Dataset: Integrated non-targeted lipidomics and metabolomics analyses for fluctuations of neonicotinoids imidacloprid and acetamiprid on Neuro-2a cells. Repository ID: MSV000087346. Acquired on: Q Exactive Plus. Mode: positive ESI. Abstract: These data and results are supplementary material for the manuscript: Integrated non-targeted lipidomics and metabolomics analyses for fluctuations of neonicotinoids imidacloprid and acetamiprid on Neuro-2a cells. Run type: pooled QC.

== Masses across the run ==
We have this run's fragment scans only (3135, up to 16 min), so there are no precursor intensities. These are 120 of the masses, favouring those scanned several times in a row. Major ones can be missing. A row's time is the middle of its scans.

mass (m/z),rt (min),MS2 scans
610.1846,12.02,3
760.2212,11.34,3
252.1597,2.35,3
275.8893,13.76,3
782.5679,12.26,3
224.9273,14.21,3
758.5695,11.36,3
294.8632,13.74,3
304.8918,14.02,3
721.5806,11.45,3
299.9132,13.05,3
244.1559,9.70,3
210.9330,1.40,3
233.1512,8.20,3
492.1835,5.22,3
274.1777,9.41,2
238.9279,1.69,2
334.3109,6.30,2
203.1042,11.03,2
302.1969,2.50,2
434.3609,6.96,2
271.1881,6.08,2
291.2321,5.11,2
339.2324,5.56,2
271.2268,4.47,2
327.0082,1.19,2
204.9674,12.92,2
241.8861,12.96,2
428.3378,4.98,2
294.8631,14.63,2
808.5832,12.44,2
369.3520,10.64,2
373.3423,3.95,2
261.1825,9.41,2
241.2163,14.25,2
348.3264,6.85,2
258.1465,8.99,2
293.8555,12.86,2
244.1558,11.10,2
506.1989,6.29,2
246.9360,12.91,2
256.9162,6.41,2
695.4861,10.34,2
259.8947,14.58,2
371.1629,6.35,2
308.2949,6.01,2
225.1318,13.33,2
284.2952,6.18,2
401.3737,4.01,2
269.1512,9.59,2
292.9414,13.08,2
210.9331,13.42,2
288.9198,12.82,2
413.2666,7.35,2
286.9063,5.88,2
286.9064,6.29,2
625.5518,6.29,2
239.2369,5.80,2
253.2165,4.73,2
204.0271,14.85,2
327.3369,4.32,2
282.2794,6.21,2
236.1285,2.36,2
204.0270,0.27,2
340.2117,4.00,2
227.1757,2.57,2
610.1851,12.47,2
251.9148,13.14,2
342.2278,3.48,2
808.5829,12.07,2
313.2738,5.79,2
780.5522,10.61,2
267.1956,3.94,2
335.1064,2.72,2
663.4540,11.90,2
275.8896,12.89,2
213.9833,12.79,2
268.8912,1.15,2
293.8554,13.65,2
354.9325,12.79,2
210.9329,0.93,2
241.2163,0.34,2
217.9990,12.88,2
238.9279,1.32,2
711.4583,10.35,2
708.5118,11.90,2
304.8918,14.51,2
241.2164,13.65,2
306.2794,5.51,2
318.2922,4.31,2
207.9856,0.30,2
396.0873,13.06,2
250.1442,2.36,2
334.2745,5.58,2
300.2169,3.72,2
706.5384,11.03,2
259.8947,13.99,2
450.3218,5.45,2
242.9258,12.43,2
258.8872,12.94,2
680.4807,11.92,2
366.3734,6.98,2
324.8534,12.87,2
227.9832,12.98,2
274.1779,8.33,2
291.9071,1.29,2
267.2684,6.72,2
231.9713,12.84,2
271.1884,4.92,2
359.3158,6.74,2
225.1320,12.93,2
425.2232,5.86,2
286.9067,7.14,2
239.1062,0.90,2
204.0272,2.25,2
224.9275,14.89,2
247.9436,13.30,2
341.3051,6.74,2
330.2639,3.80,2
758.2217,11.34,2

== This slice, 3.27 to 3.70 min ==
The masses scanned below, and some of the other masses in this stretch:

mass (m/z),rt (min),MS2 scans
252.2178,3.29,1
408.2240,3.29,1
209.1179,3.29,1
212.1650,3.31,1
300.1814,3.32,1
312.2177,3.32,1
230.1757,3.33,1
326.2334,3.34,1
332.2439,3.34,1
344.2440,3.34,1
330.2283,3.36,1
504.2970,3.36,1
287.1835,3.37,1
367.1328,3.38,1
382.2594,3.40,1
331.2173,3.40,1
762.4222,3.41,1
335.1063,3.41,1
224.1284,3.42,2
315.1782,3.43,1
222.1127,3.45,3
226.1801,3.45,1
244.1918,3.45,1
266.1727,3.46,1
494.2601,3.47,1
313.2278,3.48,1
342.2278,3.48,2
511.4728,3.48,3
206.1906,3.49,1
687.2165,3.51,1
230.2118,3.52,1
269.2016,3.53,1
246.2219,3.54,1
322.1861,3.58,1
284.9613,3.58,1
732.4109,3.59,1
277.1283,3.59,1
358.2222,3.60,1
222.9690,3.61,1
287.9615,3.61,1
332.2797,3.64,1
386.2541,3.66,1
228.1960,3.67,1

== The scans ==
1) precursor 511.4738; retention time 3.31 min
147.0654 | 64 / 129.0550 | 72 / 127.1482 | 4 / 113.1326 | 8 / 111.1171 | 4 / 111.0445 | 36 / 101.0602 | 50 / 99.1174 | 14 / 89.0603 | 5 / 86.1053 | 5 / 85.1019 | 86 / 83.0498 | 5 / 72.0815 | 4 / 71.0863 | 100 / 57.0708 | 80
Ion formula C32H63O4+; adduct and structure open. Confidence 0.98.
Assigned peaks: m/z 147.0654 C6H11O4+; m/z 129.0550 C6H9O3+; m/z 127.1482 C9H19+; m/z 113.1326 C8H17+; m/z 111.1171 C8H15+; m/z 111.0445 C6H7O2+; m/z 101.0602 C5H9O2+; m/z 99.1174 C7H15+; m/z 85.1019 C6H13+; m/z 83.0498 C5H7O+; m/z 71.0863 C5H11+; m/z 57.0708 C4H9+

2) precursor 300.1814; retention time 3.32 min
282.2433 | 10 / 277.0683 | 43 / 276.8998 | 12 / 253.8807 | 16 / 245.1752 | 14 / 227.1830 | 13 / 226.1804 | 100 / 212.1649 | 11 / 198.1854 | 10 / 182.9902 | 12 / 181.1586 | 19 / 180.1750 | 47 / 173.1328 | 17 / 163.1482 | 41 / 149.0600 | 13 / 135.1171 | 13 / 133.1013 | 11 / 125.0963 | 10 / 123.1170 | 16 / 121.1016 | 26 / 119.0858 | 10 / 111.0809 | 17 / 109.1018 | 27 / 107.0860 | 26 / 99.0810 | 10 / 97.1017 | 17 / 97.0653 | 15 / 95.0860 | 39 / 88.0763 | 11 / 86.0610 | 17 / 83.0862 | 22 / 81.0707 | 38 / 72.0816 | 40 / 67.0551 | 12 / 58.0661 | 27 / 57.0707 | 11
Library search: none. No formula scored well. Mass differences fit C2H2O3 to 226.1804, C8H13NO5 to 97.1017. By mass alone: 163.1482 C12H19+, 135.1171 C10H15+, 133.1013 C10H13+, 125.0963 C8H13O+, 123.1170 C9H15+, 121.1016 C9H13+, 119.0858 C9H11+, 111.0809 C7H11O+, 109.1018 C8H13+, 107.0860 C8H11+, 99.0810 C6H11O+, 97.1017 C7H13+, 97.0653 C6H9O+, 95.0860 C7H11+, 88.0763 C4H10NO+, 86.0610 C4H8NO+, 83.0862 C6H11+, 81.0707 C6H9+, 72.0816 C4H10N+, 67.0551 C5H7+.

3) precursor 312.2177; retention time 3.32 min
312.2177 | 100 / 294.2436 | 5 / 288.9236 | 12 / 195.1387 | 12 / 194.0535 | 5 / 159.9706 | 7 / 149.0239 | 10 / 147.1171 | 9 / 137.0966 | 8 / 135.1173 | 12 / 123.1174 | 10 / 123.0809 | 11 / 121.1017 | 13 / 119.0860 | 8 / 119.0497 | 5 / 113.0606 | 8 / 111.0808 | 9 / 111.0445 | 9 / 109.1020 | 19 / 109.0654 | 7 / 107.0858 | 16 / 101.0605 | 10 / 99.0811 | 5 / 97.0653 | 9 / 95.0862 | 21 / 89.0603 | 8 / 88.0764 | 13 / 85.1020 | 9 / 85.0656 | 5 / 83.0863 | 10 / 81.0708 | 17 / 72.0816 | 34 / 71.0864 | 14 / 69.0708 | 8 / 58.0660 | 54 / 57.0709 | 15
Ion formula probably C17H30NO4+. Confidence 0.59.
Assigned peaks: m/z 312.2177 C17H30NO4+ (precursor); m/z 195.1387 C12H19O2+ (C5H11NO2 lost); m/z 149.0239 C8H5O3+; m/z 147.1171 C11H15+ (C6H15NO4 lost); m/z 137.0966 C9H13O+ (C8H17NO3 lost); m/z 135.1173 C10H15+ (C7H15NO4 lost); m/z 123.1174 C9H15+ (C8H15NO4 lost); m/z 123.0809 C8H11O+ (C9H19NO3 lost); m/z 121.1017 C9H13+ (C8H17NO4 lost); m/z 119.0860 C9H11+ (C8H19NO4 lost); m/z 119.0497 C8H7O+; m/z 113.0606 C6H9O2+ (C11H21NO2 lost); m/z 111.0808 C7H11O+; m/z 111.0445 C6H7O2+; m/z 109.1020 C8H13+; m/z 109.0654 C7H9O+; m/z 107.0858 C8H11+; m/z 101.0605 C5H9O2+; m/z 99.0811 C6H11O+; m/z 97.0653 C6H9O+; m/z 95.0862 C7H11+; m/z 85.1020 C6H13+; m/z 85.0656 C5H9O+; m/z 83.0863 C6H11+; m/z 81.0708 C6H9+; m/z 71.0864 C5H11+; m/z 69.0708 C5H9+; m/z 57.0709 C4H9+

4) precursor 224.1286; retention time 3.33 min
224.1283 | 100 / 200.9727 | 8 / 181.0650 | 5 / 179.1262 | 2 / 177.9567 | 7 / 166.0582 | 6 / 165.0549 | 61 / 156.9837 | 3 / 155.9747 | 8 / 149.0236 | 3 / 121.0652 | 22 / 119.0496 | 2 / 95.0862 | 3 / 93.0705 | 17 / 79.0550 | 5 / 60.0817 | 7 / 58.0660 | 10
Ion formula C12H18NO3+; adduct and structure open. Confidence 1.00.
Assigned peaks: m/z 224.1283 C12H18NO3+ (precursor); m/z 165.0549 C9H9O3+ (C3H9N lost); m/z 121.0652 C8H9O+ (C4H9NO2 lost); m/z 95.0862 C7H11+ (C5H7NO3 lost); m/z 93.0705 C7H9+ (C5H9NO3 lost); m/z 79.0550 C6H7+ (C6H11NO3 lost); m/z 60.0817 C3H10N+ (C9H8O3 lost); m/z 58.0660 C3H8N+ (C9H10O3 lost)

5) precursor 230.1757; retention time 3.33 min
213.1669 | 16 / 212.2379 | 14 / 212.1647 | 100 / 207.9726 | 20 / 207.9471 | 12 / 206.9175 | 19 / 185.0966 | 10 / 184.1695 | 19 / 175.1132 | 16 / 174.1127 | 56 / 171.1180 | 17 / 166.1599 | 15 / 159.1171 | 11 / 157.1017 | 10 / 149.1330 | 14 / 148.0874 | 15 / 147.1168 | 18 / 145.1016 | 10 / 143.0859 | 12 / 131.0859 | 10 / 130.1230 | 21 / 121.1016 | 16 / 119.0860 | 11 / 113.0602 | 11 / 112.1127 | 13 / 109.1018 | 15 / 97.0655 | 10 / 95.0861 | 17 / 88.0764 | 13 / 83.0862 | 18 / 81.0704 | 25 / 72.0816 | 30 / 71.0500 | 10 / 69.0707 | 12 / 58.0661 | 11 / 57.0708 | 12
Ion formula C12H24NO3+; adduct and structure open. Confidence 0.94.
Assigned peaks: m/z 212.1647 C12H22NO2+ (H2O lost); m/z 184.1695 C11H22NO+ (CH2O2 lost); m/z 174.1127 C8H16NO3+ (C4H8 lost); m/z 166.1599 C11H20N+ (CH2O2 + H2O lost); m/z 159.1171 C12H15+; m/z 149.1330 C11H17+; m/z 147.1168 C11H15+; m/z 145.1016 C11H13+; m/z 131.0859 C10H11+; m/z 130.1230 C7H16NO+ (C5H8O2 lost); m/z 121.1016 C9H13+; m/z 119.0860 C9H11+; m/z 113.0602 C6H9O2+ (C6H15NO lost); m/z 112.1127 C7H14N+ (C5H10O3 lost); m/z 109.1018 C8H13+ (C4H11NO3 lost); m/z 97.0655 C6H9O+ (C6H15NO2 lost); m/z 95.0861 C7H11+ (C5H13NO3 lost); m/z 88.0764 C4H10NO+ (C8H14O2 lost); m/z 83.0862 C6H11+ (C6H13NO3 lost); m/z 81.0704 C6H9+ (C6H15NO3 lost); m/z 72.0816 C4H10N+ (C8H14O3 lost); m/z 71.0500 C4H7O+ (C8H17NO2 lost); m/z 69.0707 C5H9+ (C7H15NO3 lost); m/z 58.0661 C3H8N+ (C9H16O3 lost); m/z 57.0708 C4H9+ (C8H15NO3 lost)

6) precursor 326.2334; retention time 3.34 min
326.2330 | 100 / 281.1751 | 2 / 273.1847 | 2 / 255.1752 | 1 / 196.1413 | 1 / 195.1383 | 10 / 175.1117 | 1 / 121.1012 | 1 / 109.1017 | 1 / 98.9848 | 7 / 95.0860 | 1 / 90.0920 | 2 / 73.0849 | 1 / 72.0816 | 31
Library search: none. Tentative formulas, best first: C18H32NO4+, score 0.55. Under C18H32NO4+: assigned ions: 281.1751 C16H25O4+, 195.1383 C12H19O2+, 109.1017 C8H13+, 90.0920 C4H12NO+, 72.0816 C4H10N+.

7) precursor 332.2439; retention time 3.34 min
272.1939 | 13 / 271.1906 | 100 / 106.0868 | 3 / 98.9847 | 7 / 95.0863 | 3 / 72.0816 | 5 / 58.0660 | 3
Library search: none. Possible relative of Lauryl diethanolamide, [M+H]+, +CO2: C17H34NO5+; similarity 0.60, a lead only. Tentative formulas, best first: C17H34NO5+, score 0.64. Under C17H34NO5+: peaks explained: 271.1906 C15H27O4+, 72.0816 C4H10N+.

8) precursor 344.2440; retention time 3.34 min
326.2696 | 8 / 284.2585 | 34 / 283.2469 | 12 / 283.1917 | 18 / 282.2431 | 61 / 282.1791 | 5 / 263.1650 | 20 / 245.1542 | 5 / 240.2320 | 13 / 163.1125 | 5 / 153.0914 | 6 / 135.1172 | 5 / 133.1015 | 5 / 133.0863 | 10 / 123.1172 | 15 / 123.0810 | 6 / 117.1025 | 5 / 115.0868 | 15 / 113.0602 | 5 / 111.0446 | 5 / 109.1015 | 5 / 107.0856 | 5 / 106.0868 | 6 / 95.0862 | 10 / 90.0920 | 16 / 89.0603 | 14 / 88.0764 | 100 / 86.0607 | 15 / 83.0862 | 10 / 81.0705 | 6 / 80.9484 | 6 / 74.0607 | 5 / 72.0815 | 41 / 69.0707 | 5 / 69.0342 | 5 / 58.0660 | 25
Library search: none. Tentative formulas, best first: C18H34NO5+, score 0.55. Under C18H34NO5+: peaks explained: 283.1917 C16H27O4+, 282.2431 C17H32NO2+, 263.1650 C16H23O3+, 245.1542 C16H21O2+, 240.2320 C15H30NO+, 163.1125 C11H15O+, 153.0914 C9H13O2+, 135.1172 C10H15+, 133.1015 C10H13+, 123.1172 C9H15+, 123.0810 C8H11O+, 113.0602 C6H9O2+, 111.0446 C6H7O2+, 109.1015 C8H13+, 107.0856 C8H11+, 106.0868 C4H12NO2+, 95.0862 C7H11+, 90.0920 C4H12NO+, 88.0764 C4H10NO+, 86.0607 C4H8NO+, 83.0862 C6H11+, 81.0705 C6H9+, 74.0607 C3H8NO+, 72.0815 C4H10N+, 69.0707 C5H9+, 69.0342 C4H5O+, 58.0660 C3H8N+.

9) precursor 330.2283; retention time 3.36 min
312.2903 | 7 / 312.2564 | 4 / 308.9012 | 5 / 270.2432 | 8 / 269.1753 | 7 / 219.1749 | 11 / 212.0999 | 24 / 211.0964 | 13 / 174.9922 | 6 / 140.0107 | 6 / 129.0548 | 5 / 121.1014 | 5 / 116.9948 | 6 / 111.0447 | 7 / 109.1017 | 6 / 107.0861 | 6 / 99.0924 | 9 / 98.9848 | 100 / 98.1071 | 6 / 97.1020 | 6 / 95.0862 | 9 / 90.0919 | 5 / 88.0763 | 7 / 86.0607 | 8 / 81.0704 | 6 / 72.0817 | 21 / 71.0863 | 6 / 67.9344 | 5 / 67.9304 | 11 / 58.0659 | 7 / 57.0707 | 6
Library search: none. No formula scored well. By mass alone: 129.0548 C6H9O3+, 121.1014 C9H13+, 111.0447 C6H7O2+, 109.1017 C8H13+, 107.0861 C8H11+, 99.0924 C5H11N2+, 97.1020 C7H13+, 95.0862 C7H11+, 88.0763 C4H10NO+, 86.0607 C4H8NO+, 81.0704 C6H9+, 71.0863 C5H11+, 58.0659 C3H8N+.

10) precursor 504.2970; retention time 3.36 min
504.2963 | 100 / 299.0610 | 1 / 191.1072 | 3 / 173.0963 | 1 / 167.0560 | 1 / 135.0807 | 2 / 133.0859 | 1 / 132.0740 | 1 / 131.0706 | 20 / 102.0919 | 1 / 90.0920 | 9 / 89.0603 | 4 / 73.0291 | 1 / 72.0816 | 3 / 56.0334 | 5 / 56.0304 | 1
Ion formula probably C28H42NO7+. Confidence 0.62.
Assigned peaks: m/z 504.2963 C28H42NO7+ (precursor); m/z 191.1072 C12H15O2+; m/z 135.0807 C9H11O+; m/z 131.0706 C6H11O3+; m/z 102.0919 C5H12NO+; m/z 90.0920 C4H12NO+; m/z 73.0291 C3H5O2+; m/z 72.0816 C4H10N+

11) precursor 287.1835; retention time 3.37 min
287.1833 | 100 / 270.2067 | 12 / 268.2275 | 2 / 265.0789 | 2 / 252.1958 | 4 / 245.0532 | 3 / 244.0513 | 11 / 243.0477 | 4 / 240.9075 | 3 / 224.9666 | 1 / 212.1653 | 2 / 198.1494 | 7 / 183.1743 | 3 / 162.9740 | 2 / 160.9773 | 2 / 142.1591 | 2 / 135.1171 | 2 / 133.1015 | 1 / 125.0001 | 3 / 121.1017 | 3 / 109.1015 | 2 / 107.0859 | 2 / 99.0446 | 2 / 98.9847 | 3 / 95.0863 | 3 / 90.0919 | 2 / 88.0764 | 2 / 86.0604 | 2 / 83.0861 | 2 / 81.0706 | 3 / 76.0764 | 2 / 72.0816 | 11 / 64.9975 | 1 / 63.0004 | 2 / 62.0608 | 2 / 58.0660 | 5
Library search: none. No formula scored well. By mass alone: 142.1591 C9H20N+, 135.1171 C10H15+, 133.1015 C10H13+, 121.1017 C9H13+, 109.1015 C8H13+, 107.0859 C8H11+, 95.0863 C7H11+, 90.0919 C4H12NO+, 88.0764 C4H10NO+, 86.0604 C4H8NO+, 83.0861 C6H11+, 81.0706 C6H9+, 76.0764 C3H10NO+, 72.0816 C4H10N+, 62.0608 C2H8NO+.

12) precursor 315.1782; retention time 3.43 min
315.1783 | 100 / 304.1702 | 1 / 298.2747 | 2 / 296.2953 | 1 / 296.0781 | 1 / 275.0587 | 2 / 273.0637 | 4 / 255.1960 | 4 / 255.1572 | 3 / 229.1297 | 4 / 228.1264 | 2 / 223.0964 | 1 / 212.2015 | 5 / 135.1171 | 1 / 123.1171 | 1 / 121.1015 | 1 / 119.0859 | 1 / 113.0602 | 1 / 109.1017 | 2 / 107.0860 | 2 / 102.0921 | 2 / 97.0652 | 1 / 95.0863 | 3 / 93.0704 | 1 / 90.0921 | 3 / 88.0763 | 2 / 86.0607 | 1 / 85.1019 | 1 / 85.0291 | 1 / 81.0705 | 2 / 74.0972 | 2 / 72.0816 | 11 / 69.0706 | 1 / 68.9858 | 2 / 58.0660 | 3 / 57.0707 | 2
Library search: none. No formula scored well. Mass differences fit C2H4O2 to 255.1572. By mass alone: 135.1171 C10H15+, 123.1171 C9H15+, 121.1015 C9H13+, 119.0859 C9H11+, 113.0602 C6H9O2+, 109.1017 C8H13+, 107.0860 C8H11+, 102.0921 C5H12NO+, 97.0652 C6H9O+, 95.0863 C7H11+, 93.0704 C7H9+, 90.0921 C4H12NO+, 88.0763 C4H10NO+, 86.0607 C4H8NO+, 85.1019 C6H13+, 85.0291 C4H5O2+, 81.0705 C6H9+, 74.0972 C4H12N+, 72.0816 C4H10N+, 69.0706 C5H9+.

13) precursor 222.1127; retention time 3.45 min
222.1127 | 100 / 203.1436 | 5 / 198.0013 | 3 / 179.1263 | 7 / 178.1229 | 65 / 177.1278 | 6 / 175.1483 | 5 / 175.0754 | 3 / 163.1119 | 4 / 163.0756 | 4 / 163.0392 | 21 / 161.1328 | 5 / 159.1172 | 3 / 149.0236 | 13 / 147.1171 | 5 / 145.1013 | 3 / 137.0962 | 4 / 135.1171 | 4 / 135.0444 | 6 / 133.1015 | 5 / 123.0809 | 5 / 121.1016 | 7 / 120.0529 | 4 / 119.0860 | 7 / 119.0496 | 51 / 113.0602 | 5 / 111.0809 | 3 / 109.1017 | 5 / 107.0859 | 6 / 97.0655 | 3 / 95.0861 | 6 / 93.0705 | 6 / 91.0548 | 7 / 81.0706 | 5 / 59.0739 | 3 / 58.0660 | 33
Ion formula C12H16NO3+; adduct and structure open. Confidence 1.00.
Assigned peaks: m/z 222.1127 C12H16NO3+ (precursor); m/z 178.1229 C11H16NO+ (CO2 lost); m/z 175.0754 C11H11O2+ (CH5NO lost); m/z 163.1119 C11H15O+ (CHNO2 lost); m/z 163.0756 C10H11O2+ (C2H5NO lost); m/z 163.0392 C9H7O3+ (C3H9N lost); m/z 149.0236 C8H5O3+ (C4H11N lost); m/z 147.1171 C11H15+ (CHNO3 lost); m/z 145.1013 C11H13+ (CH3NO3 lost); m/z 137.0962 C9H13O+ (C3H3NO2 lost); m/z 135.1171 C10H15+ (C2HNO3 lost); m/z 135.0444 C8H7O2+ (C4H9NO lost); m/z 133.1015 C10H13+ (C2H3NO3 lost); m/z 123.0809 C8H11O+ (C4H5NO2 lost); m/z 121.1016 C9H13+ (C3H3NO3 lost); m/z 119.0860 C9H11+ (C3H5NO3 lost); m/z 119.0496 C8H7O+ (C4H9NO2 lost); m/z 113.0602 C6H9O2+ (C6H7NO lost); m/z 111.0809 C7H11O+ (C5H5NO2 lost); m/z 109.1017 C8H13+ (C4H3NO3 lost); m/z 107.0859 C8H11+ (C4H5NO3 lost); m/z 97.0655 C6H9O+ (C6H7NO2 lost); m/z 95.0861 C7H11+ (C5H5NO3 lost); m/z 93.0705 C7H9+ (C5H7NO3 lost); m/z 91.0548 C7H7+ (C5H9NO3 lost); m/z 81.0706 C6H9+ (C6H7NO3 lost); m/z 58.0660 C3H8N+ (C9H8O3 lost)

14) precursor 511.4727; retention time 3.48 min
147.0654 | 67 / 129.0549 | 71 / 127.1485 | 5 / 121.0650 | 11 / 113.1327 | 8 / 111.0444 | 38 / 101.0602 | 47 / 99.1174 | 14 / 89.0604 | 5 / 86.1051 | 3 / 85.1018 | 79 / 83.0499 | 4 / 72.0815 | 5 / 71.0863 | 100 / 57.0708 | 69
Ion formula C32H63O4+; adduct and structure open. Confidence 0.98.
Assigned peaks: m/z 147.0654 C6H11O4+; m/z 129.0549 C6H9O3+; m/z 127.1485 C9H19+; m/z 121.0650 C8H9O+; m/z 113.1327 C8H17+; m/z 111.0444 C6H7O2+; m/z 101.0602 C5H9O2+; m/z 99.1174 C7H15+; m/z 85.1018 C6H13+; m/z 83.0499 C5H7O+; m/z 71.0863 C5H11+; m/z 57.0708 C4H9+

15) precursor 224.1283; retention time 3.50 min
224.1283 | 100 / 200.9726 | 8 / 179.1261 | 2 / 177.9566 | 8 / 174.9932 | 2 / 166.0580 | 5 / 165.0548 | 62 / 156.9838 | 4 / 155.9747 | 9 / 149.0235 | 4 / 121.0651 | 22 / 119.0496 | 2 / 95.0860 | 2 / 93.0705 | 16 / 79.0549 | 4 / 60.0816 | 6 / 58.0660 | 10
Ion formula C12H18NO3+; adduct and structure open. Confidence 1.00.
Assigned peaks: m/z 224.1283 C12H18NO3+ (precursor); m/z 165.0548 C9H9O3+ (C3H9N lost); m/z 121.0651 C8H9O+ (C4H9NO2 lost); m/z 93.0705 C7H9+ (C5H9NO3 lost); m/z 79.0549 C6H7+ (C6H11NO3 lost); m/z 60.0816 C3H10N+ (C9H8O3 lost); m/z 58.0660 C3H8N+ (C9H10O3 lost)

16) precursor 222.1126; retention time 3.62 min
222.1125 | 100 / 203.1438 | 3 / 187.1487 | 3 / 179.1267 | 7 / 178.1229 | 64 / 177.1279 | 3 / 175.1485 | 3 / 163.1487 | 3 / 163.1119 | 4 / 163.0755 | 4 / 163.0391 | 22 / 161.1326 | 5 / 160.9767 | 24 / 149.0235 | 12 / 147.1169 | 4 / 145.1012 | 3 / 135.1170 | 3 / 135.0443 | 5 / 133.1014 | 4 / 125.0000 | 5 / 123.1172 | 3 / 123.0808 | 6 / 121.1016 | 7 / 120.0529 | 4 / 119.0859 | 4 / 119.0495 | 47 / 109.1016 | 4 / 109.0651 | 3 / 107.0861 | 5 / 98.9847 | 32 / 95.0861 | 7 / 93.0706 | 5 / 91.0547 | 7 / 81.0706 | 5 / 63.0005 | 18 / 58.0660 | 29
C12H16NO3+; most likely C12H15NO3 as [M+H]+. No structure assigned. Confidence 0.82.
Assigned peaks: m/z 222.1125 C12H16NO3+ (precursor); m/z 178.1229 C11H16NO+ (CO2 lost); m/z 163.1119 C11H15O+ (CHNO2 lost); m/z 163.0755 C10H11O2+ (C2H5NO lost); m/z 163.0391 C9H7O3+ (C3H9N lost); m/z 149.0235 C8H5O3+ (C4H11N lost); m/z 147.1169 C11H15+ (CHNO3 lost); m/z 145.1012 C11H13+ (CH3NO3 lost); m/z 135.1170 C10H15+ (C2HNO3 lost); m/z 135.0443 C8H7O2+ (C4H9NO lost); m/z 133.1014 C10H13+ (C2H3NO3 lost); m/z 123.1172 C9H15+ (C3HNO3 lost); m/z 123.0808 C8H11O+ (C4H5NO2 lost); m/z 121.1016 C9H13+ (C3H3NO3 lost); m/z 119.0859 C9H11+ (C3H5NO3 lost); m/z 119.0495 C8H7O+ (C4H9NO2 lost); m/z 109.1016 C8H13+ (C4H3NO3 lost); m/z 109.0651 C7H9O+ (C5H7NO2 lost); m/z 107.0861 C8H11+ (C4H5NO3 lost); m/z 95.0861 C7H11+ (C5H5NO3 lost); m/z 93.0706 C7H9+ (C5H7NO3 lost); m/z 91.0547 C7H7+ (C5H9NO3 lost); m/z 81.0706 C6H9+ (C6H7NO3 lost); m/z 58.0660 C3H8N+ (C9H8O3 lost)

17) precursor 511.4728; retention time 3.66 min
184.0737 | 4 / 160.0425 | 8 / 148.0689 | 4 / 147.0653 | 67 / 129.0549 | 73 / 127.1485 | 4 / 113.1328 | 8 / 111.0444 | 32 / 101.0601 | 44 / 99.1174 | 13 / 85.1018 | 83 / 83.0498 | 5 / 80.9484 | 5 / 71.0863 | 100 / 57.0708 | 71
Ion formula C32H63O4+; adduct and structure open. Confidence 0.98. Likely class: Fatty Acyls.
Assigned peaks: m/z 147.0653 C6H11O4+; m/z 129.0549 C6H9O3+; m/z 113.1328 C8H17+; m/z 111.0444 C6H7O2+; m/z 101.0601 C5H9O2+; m/z 99.1174 C7H15+; m/z 85.1018 C6H13+; m/z 83.0498 C5H7O+; m/z 71.0863 C5H11+; m/z 57.0708 C4H9+

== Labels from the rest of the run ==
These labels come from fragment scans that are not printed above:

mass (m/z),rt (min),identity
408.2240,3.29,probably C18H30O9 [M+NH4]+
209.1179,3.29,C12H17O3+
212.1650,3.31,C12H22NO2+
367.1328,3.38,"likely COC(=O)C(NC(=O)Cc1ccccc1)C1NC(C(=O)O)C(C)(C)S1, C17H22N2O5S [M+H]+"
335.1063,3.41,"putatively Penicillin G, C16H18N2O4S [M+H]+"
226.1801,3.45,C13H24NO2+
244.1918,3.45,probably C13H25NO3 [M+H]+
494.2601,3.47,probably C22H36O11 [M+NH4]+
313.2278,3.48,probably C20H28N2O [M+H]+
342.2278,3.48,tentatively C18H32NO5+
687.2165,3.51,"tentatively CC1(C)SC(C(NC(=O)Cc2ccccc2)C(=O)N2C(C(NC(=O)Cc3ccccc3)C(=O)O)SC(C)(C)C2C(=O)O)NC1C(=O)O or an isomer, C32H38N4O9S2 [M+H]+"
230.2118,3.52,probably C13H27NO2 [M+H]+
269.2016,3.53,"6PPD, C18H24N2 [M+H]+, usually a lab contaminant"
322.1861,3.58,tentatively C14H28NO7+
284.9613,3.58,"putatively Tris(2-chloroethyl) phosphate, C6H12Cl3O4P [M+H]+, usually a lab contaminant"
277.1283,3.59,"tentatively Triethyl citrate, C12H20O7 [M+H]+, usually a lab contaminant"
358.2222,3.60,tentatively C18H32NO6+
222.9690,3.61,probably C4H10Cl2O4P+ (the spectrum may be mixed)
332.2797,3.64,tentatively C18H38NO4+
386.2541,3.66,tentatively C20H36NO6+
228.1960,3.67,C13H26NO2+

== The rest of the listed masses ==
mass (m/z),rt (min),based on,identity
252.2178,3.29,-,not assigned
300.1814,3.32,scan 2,not assigned
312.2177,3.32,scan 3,tentatively C17H30NO4+
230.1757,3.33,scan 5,C12H24NO3+
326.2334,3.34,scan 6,not assigned
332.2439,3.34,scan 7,not assigned
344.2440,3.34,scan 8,not assigned
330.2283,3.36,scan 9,not assigned
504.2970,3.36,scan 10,tentatively C28H42NO7+
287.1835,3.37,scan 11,not assigned
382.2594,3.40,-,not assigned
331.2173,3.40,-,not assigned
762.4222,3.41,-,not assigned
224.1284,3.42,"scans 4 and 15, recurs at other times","C12H18NO3+ (perhaps background, or a peak's tail)"
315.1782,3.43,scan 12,not assigned
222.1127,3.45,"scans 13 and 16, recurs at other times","probably C12H15NO3 [M+H]+ (perhaps background, or a peak's tail)"
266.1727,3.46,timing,probably [M+Na]+ of the molecule that gives 244.1918 (C13H25NO3)
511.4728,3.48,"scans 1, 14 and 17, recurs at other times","C32H63O4+ (perhaps background, or a peak's tail)"
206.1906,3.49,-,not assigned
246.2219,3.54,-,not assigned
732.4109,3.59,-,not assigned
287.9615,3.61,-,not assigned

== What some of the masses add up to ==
- At 3.45 min, 2 masses probably come from one molecule, C13H25NO3: 244.1918 [M+H]+ and 266.1727 [M+Na]+.